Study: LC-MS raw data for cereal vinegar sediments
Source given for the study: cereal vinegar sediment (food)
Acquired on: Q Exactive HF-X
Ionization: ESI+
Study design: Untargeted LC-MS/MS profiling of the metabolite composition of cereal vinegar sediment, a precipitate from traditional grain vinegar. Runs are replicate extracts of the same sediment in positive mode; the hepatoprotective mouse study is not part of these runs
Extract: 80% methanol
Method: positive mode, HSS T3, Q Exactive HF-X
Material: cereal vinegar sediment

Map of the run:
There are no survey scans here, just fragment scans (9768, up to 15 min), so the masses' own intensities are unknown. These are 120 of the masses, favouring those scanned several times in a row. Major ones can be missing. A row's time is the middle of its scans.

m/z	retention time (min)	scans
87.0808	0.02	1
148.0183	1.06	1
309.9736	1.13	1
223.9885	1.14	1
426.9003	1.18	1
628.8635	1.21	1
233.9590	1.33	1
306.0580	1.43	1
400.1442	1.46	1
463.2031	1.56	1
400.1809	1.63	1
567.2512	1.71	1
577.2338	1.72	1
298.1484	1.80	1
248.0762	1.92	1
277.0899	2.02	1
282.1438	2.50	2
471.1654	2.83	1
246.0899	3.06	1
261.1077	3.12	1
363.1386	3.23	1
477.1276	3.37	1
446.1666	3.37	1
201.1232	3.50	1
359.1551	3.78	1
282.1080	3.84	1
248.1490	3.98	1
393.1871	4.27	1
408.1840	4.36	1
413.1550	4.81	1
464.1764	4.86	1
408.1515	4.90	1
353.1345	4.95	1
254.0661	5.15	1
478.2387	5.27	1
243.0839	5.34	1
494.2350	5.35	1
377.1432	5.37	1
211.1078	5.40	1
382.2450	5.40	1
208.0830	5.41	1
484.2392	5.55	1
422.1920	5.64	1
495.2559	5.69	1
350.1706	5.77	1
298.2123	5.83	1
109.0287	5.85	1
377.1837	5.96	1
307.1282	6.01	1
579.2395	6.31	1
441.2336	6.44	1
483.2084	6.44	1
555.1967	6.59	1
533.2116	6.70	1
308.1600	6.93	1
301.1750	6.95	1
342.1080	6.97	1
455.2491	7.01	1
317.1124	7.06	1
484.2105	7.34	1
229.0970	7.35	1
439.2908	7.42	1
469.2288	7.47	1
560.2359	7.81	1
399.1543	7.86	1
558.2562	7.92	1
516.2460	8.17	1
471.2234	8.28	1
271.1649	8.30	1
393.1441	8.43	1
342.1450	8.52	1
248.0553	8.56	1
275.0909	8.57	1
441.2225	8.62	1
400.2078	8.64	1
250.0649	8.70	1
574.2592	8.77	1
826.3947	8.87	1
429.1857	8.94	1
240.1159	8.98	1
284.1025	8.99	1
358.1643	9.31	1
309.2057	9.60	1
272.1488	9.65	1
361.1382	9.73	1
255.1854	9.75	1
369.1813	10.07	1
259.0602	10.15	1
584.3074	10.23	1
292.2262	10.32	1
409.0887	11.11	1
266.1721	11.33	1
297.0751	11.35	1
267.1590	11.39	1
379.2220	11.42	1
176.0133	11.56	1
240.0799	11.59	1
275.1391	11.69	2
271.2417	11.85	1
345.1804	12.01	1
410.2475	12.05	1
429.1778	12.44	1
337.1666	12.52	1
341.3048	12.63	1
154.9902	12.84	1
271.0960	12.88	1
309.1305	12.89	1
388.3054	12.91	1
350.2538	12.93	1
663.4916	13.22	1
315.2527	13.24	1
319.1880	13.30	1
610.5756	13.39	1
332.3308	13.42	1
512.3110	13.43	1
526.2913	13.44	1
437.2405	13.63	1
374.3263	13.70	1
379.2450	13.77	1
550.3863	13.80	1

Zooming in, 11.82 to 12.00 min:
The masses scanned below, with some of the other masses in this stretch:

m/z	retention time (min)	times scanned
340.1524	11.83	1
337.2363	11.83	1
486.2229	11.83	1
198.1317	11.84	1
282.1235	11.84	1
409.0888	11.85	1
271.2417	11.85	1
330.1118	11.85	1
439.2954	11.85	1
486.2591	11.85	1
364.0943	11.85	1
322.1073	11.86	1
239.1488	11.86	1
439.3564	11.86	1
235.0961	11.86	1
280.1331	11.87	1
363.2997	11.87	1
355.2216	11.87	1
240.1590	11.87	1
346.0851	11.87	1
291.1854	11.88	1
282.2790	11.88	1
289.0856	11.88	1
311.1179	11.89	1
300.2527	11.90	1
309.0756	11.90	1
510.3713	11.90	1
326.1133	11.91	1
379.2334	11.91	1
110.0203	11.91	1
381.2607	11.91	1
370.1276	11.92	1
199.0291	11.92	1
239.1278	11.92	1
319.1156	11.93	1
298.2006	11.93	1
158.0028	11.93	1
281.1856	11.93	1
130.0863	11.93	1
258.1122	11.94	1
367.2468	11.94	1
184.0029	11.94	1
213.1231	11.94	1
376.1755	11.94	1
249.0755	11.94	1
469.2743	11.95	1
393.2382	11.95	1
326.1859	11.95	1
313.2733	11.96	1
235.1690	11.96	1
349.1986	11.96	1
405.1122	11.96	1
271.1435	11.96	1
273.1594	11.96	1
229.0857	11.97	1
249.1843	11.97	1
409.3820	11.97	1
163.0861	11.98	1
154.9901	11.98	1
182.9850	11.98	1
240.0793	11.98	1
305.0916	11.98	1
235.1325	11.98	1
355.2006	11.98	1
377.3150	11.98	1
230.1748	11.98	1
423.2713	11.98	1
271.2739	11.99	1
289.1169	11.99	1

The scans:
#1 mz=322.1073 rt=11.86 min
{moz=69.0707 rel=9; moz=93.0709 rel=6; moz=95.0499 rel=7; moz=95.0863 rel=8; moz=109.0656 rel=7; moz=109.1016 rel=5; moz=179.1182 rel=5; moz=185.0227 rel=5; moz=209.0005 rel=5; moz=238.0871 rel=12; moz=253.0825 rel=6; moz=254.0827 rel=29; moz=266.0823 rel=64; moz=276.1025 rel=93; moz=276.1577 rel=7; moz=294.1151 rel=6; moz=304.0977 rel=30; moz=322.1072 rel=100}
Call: Peaks explained: 276.1025 C18H14NO2+, 266.0823 C16H12NO3+. The ion is C19H16NO4+.

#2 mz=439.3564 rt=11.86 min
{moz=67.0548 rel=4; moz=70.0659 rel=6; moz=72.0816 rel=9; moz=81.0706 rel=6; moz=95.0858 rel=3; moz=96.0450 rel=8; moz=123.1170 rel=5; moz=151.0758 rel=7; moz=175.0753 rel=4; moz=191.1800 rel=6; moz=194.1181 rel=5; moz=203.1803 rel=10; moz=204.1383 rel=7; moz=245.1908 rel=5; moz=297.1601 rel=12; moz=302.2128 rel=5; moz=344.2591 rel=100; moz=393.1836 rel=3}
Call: By mass alone: 96.0450 C5H6NO+, 81.0706 C6H9+, 72.0816 C4H10N+, 70.0659 C4H8N+. Formula: undetermined. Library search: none.

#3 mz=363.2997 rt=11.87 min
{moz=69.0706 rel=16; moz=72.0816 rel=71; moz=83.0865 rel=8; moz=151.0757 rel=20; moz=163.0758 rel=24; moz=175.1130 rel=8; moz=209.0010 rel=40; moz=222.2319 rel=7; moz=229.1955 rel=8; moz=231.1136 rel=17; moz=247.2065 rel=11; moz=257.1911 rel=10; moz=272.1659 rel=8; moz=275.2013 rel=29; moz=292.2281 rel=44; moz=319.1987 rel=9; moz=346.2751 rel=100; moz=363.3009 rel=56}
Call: Peaks explained: 346.2751 C22H36NO2+, 292.2281 C18H30NO2+, 275.2013 C18H27O2+, 163.0758 C10H11O2+, 151.0757 C9H11O2+, 72.0816 C4H10N+. C22H39N2O2+; most likely C22H38N2O2 as [M+H]+. No structure assigned.

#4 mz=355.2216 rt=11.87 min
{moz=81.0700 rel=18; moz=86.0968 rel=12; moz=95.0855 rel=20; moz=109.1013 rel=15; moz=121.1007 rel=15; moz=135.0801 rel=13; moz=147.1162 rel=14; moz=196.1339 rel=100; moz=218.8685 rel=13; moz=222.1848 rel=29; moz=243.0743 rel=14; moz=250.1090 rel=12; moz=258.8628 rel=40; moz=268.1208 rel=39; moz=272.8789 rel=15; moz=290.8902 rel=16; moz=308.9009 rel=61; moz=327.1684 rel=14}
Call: By mass alone: 109.1013 C8H13+, 95.0855 C7H11+, 86.0968 C5H12N+, 81.0700 C6H9+. Formula: undetermined. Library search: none.

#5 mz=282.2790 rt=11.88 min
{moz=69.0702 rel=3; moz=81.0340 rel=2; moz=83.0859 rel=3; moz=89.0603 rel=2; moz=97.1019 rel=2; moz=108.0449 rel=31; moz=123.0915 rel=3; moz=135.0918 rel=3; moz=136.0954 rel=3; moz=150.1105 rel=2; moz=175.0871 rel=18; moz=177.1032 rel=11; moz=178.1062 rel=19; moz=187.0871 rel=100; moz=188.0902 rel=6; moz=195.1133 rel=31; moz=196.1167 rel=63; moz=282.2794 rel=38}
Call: Tentative composition C18H36NO+. This spectrum alone may not be enough to confirm it. Much of the strong signal is not assigned to this ion.

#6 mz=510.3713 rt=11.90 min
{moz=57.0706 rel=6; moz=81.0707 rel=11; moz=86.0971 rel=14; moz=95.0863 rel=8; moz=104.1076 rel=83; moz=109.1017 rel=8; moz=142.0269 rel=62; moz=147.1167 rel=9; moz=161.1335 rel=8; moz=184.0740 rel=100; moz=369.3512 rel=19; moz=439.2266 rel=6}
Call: By mass alone: 109.1017 C8H13+, 104.1076 C5H14NO+, 95.0863 C7H11+, 86.0971 C5H12N+, 81.0707 C6H9+. Possible markers: 104.1076 (choline). Formula: undetermined. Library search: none.

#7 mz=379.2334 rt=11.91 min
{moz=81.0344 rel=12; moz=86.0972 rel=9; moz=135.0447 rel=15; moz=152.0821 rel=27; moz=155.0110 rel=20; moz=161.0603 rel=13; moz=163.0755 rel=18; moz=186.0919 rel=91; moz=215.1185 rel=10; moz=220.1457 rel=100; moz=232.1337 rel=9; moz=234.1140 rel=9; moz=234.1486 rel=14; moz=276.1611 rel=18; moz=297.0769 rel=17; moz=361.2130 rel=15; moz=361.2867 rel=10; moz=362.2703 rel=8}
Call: By mass alone: 152.0821 C7H10N3O+, 86.0972 C5H12N+, 81.0344 C5H5O+. Candidate ion formulas, none certain: C19H31N4O4+, score 0.29. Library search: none.

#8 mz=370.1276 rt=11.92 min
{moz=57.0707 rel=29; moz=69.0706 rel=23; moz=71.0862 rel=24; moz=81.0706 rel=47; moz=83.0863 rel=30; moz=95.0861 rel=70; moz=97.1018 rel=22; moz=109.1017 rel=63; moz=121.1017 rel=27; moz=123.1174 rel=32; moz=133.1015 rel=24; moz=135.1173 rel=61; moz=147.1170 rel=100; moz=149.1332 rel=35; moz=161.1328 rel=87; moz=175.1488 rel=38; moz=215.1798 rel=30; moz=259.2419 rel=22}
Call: Candidate ion formulas, none certain: C20H20NO6+, score 0.86. The first would be C20H19NO6 as [M+H]+. Assuming C20H20NO6+: assigned ions: 147.1170 C11H15+, 95.0861 C7H11+. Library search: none.

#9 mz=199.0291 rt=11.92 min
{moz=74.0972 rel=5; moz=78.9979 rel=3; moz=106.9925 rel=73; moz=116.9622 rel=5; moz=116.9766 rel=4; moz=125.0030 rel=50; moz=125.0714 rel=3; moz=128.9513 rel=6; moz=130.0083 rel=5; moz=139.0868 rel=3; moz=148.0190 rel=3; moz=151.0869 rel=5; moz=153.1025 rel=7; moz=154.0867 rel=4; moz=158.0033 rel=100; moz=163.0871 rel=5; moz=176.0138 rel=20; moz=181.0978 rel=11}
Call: Formula: undetermined. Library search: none.

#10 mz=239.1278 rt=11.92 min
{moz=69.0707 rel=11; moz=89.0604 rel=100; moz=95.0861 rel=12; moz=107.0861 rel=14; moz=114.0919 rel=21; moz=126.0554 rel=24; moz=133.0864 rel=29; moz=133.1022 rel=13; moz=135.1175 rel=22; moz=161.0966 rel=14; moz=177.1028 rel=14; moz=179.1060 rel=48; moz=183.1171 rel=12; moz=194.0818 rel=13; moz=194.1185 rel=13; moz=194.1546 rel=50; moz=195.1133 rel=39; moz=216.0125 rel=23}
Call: Neutral losses: C5H8O4 to 107.0861. Peaks explained: 133.0864 C6H13O3+, 89.0604 C4H9O2+. Tentative composition C13H19O4+.

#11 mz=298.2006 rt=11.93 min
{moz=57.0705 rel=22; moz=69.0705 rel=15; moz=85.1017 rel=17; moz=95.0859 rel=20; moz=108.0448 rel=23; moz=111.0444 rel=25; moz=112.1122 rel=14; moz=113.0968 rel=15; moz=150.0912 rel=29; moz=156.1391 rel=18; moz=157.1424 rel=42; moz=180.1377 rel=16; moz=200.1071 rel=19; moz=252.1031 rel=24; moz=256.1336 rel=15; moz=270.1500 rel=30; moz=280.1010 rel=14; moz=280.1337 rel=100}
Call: Tentative composition C16H28NO4+. This scan alone may not settle the call.

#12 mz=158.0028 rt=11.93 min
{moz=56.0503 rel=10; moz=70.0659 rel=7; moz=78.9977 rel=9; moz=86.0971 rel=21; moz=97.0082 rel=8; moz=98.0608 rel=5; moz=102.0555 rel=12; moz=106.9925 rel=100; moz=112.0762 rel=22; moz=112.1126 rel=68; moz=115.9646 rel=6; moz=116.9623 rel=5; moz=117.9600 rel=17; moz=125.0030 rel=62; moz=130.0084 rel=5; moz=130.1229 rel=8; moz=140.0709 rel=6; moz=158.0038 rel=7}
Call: Formula: undetermined. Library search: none.

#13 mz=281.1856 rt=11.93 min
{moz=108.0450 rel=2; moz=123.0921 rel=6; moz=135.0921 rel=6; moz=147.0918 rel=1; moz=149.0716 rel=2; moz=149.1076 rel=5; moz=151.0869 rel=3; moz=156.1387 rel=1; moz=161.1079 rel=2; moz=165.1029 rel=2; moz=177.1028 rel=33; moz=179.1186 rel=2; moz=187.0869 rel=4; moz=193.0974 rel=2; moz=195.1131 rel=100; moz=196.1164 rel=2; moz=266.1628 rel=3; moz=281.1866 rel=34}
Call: Assigned ions: 195.1131 C10H15N2O2+, 177.1028 C10H13N2O+, 135.0921 C8H11N2+. The ion is C15H25N2O3+.

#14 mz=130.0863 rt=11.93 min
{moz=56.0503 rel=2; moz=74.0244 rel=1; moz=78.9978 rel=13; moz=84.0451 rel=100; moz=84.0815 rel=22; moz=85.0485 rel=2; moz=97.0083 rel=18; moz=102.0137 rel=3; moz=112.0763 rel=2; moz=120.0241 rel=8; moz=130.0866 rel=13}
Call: Assigned ions: 84.0815 C5H10N+, 84.0451 C4H6NO+. The ion is C6H12NO2+.

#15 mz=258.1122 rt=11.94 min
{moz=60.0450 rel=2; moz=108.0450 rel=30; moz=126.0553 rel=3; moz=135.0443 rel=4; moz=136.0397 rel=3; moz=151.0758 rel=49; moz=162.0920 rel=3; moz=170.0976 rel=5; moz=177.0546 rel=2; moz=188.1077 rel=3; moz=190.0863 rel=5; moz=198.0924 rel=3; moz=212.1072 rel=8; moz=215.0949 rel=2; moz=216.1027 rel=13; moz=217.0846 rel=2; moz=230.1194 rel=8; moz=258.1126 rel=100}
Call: Peaks explained: 151.0758 C9H11O2+, 108.0450 C6H6NO+. The ion is C15H16NO3+.

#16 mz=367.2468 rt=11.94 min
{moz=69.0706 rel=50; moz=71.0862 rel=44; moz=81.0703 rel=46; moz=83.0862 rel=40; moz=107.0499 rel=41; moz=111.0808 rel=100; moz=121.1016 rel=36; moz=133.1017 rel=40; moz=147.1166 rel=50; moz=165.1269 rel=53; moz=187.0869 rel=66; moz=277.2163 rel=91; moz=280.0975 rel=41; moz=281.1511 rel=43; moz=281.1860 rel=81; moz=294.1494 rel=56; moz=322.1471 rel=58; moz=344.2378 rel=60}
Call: Tentative composition C21H35O5+. This scan alone may not settle the call.

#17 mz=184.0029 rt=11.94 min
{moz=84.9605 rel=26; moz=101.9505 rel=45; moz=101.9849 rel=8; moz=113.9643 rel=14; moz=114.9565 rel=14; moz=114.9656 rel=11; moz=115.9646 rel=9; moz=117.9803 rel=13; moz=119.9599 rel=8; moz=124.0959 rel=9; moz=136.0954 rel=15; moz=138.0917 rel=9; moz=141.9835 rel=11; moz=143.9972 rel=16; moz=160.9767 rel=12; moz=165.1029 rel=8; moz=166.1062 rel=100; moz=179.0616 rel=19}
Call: Formula: undetermined. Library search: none.

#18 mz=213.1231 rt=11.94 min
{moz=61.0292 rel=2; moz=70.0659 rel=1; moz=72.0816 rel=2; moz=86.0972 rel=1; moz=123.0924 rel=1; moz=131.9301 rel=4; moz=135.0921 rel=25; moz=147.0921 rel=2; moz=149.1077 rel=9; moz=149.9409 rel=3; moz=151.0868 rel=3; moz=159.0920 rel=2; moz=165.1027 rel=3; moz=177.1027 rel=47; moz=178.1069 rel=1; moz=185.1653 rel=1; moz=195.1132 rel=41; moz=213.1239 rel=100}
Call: Assigned ions: 195.1132 C10H15N2O2+, 177.1027 C10H13N2O+. C10H17N2O3+; most likely C10H16N2O3 as [M+H]+. No structure assigned. Class: Diazines.
Chance of each structure for C10H16N2O3 [M+H]+: Cc1cnc(C)c(CC(O)C(O)CO)n1 (in silico) (8%); 4-(5,6-dimethylpyrazin-2-yl)butane-1,2,3-triol, Cc1ncc(CC(O)C(O)CO)nc1C (7%); Cc1cnc(CC(O)C(O)CO)c(C)n1 (in silico) (4%); something else (81%)

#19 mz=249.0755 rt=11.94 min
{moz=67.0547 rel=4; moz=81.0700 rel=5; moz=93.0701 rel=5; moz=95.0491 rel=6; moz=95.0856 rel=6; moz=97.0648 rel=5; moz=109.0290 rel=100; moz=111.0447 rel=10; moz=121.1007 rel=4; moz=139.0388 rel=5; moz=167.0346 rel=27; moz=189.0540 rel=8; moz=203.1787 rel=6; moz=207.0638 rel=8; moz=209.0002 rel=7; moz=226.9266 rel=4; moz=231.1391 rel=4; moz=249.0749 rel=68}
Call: Candidate ion formulas, none certain: C13H13O5+, score 0.87. The first would be C13H12O5 as [M+H]+. Assuming C13H13O5+: peaks explained: 167.0346 C8H7O4+, 111.0447 C6H7O2+, 109.0290 C6H5O2+. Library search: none.

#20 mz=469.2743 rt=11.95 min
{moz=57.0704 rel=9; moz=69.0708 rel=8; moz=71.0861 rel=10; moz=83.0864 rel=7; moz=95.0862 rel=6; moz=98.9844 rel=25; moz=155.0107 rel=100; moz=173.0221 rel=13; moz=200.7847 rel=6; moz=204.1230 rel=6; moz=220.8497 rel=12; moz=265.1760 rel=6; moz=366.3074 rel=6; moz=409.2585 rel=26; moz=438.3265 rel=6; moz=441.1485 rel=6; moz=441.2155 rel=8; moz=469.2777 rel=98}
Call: By mass alone: 95.0862 C7H11+, 71.0861 C5H11+, 57.0704 C4H9+. Formula: undetermined. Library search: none.

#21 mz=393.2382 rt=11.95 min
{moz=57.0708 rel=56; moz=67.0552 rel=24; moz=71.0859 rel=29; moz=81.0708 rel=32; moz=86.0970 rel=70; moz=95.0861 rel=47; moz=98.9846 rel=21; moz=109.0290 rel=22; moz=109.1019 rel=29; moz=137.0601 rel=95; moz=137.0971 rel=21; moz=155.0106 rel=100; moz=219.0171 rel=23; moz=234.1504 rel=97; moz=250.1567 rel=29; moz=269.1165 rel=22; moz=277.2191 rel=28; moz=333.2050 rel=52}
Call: By mass alone: 109.1019 C8H13+, 109.0290 C6H5O2+, 95.0861 C7H11+, 86.0970 C5H12N+, 71.0859 C5H11+. Possible markers: 86.0970 (leucine or isoleucine immonium). Formula: undetermined. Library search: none.

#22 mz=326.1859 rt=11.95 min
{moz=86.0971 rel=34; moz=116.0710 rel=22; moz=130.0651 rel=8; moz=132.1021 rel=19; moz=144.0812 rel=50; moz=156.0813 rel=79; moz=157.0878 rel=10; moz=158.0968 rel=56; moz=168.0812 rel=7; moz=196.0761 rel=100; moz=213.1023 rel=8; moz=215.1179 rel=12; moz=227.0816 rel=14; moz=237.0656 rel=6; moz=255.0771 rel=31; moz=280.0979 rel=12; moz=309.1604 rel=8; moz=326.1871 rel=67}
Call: Peaks explained: 196.0761 C13H10NO+, 158.0968 C11H12N+, 156.0813 C11H10N+, 144.0812 C10H10N+, 116.0710 C5H10NO2+, 86.0971 C5H12N+. C19H24N3O2+; most likely C19H23N3O2 as [M+H]+. No structure assigned. Class: Indoles and derivatives.

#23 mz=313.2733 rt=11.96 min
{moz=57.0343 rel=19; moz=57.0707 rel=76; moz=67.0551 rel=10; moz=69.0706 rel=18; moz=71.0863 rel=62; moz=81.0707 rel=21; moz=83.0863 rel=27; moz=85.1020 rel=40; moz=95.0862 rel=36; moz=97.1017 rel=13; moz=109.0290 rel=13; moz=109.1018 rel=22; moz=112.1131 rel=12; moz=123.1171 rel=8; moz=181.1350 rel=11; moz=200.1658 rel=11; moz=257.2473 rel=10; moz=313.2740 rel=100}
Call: Assigned product ions: 85.1020 C6H13+, 71.0863 C5H11+, 57.0707 C4H9+. Probably MG 16:0, C19H38O4, as [M+H-H2O]+.

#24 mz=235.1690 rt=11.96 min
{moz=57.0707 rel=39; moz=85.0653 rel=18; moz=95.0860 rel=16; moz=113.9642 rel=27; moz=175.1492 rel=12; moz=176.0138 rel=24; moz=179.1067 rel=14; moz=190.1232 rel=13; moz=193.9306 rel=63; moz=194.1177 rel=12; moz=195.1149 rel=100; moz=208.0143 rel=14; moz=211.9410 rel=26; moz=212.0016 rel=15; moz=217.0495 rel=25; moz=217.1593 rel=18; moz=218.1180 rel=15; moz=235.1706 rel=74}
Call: Neutral losses: H2O to 217.1593, C4H8 to 179.1067, C2H4O2 to 175.1492. Fragment formulas: 217.1593 C15H21O+, 57.0707 C4H9+. The ion is C15H23O2+. Much of the strong signal is not assigned to this ion.

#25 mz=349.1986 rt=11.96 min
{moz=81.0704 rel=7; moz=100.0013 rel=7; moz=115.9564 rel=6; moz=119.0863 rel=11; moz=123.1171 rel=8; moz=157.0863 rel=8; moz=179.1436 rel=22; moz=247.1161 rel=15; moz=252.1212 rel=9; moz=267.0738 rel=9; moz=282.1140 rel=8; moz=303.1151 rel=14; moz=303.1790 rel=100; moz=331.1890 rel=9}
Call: By mass alone: 157.0863 C8H13O3+, 123.1171 C9H15+, 119.0863 C9H11+, 81.0704 C6H9+. Formula: undetermined. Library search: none.

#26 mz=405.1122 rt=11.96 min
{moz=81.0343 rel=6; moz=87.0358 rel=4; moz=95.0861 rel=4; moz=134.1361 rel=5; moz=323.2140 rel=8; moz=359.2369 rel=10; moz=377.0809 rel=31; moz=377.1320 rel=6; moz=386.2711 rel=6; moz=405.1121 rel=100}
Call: By mass alone: 95.0861 C7H11+, 81.0343 C5H5O+. Formula: undetermined. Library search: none.

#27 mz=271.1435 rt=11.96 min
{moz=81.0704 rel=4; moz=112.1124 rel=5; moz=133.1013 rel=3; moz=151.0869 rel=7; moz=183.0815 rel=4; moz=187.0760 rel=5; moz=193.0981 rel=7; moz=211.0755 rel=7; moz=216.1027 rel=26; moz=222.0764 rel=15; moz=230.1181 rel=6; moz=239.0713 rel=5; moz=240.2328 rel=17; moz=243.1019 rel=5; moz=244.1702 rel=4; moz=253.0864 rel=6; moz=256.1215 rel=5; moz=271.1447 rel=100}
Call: Neutral losses: C6H6 to 193.0981. Tentative composition C16H19N2O2+. This ion alone may not settle the call.

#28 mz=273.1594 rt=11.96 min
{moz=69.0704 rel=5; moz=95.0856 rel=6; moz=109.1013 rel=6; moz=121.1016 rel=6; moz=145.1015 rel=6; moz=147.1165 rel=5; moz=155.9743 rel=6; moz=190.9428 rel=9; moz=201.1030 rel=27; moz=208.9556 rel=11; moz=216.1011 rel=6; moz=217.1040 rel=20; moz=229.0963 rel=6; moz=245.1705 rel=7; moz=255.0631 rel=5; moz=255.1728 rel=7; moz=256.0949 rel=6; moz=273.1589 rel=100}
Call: By mass alone: 145.1015 C11H13+, 121.1016 C9H13+, 109.1013 C8H13+, 95.0856 C7H11+, 69.0704 C5H9+. Formula: undetermined. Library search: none.

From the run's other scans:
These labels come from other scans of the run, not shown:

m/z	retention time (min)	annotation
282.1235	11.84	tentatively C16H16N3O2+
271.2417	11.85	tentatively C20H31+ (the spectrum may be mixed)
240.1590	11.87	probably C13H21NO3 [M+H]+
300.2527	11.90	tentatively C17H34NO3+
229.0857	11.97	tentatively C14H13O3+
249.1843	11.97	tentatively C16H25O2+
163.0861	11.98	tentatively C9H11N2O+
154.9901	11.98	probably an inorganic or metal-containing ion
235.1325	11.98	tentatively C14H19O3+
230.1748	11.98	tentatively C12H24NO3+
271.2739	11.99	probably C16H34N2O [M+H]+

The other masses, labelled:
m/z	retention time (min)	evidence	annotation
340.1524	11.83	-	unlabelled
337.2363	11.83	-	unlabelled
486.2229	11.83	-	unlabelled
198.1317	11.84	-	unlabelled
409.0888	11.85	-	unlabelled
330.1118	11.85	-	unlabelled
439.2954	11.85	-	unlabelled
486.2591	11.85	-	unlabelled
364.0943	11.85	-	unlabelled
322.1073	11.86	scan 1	C19H16NO4+
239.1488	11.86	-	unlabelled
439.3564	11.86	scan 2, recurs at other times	unlabelled (perhaps background, or a peak's tail)
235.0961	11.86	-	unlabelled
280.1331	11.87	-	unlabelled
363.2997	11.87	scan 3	probably C22H38N2O2 [M+H]+
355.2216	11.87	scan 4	unlabelled
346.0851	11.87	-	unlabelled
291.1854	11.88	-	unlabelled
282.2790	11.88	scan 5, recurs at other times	tentatively C18H36NO+ (the spectrum may be mixed) (perhaps background, or a peak's tail)
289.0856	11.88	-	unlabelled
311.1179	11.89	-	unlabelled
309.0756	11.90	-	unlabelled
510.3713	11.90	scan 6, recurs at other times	unlabelled (perhaps background, or a peak's tail)
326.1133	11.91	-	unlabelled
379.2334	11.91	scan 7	unlabelled
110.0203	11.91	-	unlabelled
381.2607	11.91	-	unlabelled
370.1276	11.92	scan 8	unlabelled
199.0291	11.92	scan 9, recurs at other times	unlabelled (perhaps background, or a peak's tail)
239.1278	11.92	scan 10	tentatively C13H19O4+
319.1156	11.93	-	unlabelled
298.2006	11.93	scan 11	tentatively C16H28NO4+
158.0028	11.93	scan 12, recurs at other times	unlabelled (perhaps background, or a peak's tail)
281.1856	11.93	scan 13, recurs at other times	C15H25N2O3+ (perhaps background, or a peak's tail)
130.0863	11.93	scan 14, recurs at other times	C6H12NO2+ (perhaps background, or a peak's tail)
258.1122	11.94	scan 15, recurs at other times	C15H16NO3+ (perhaps background, or a peak's tail)
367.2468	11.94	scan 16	tentatively C21H35O5+
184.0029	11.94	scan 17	unlabelled
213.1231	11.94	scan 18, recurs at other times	probably C10H16N2O3 [M+H]+ (perhaps background, or a peak's tail)
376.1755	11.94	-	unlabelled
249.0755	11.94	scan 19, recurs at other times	unlabelled (perhaps background, or a peak's tail)
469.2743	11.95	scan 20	unlabelled
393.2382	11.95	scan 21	unlabelled
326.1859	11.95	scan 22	probably C19H23N3O2 [M+H]+
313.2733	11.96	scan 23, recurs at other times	likely MG 16:0, C19H38O4 [M+H-H2O]+ (perhaps background, or a peak's tail)
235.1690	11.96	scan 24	probably C15H23O2+ (the spectrum may be mixed)
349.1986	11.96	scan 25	unlabelled
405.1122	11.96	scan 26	unlabelled
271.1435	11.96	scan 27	tentatively C16H19N2O2+
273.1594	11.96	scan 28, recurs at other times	unlabelled (perhaps background, or a peak's tail)
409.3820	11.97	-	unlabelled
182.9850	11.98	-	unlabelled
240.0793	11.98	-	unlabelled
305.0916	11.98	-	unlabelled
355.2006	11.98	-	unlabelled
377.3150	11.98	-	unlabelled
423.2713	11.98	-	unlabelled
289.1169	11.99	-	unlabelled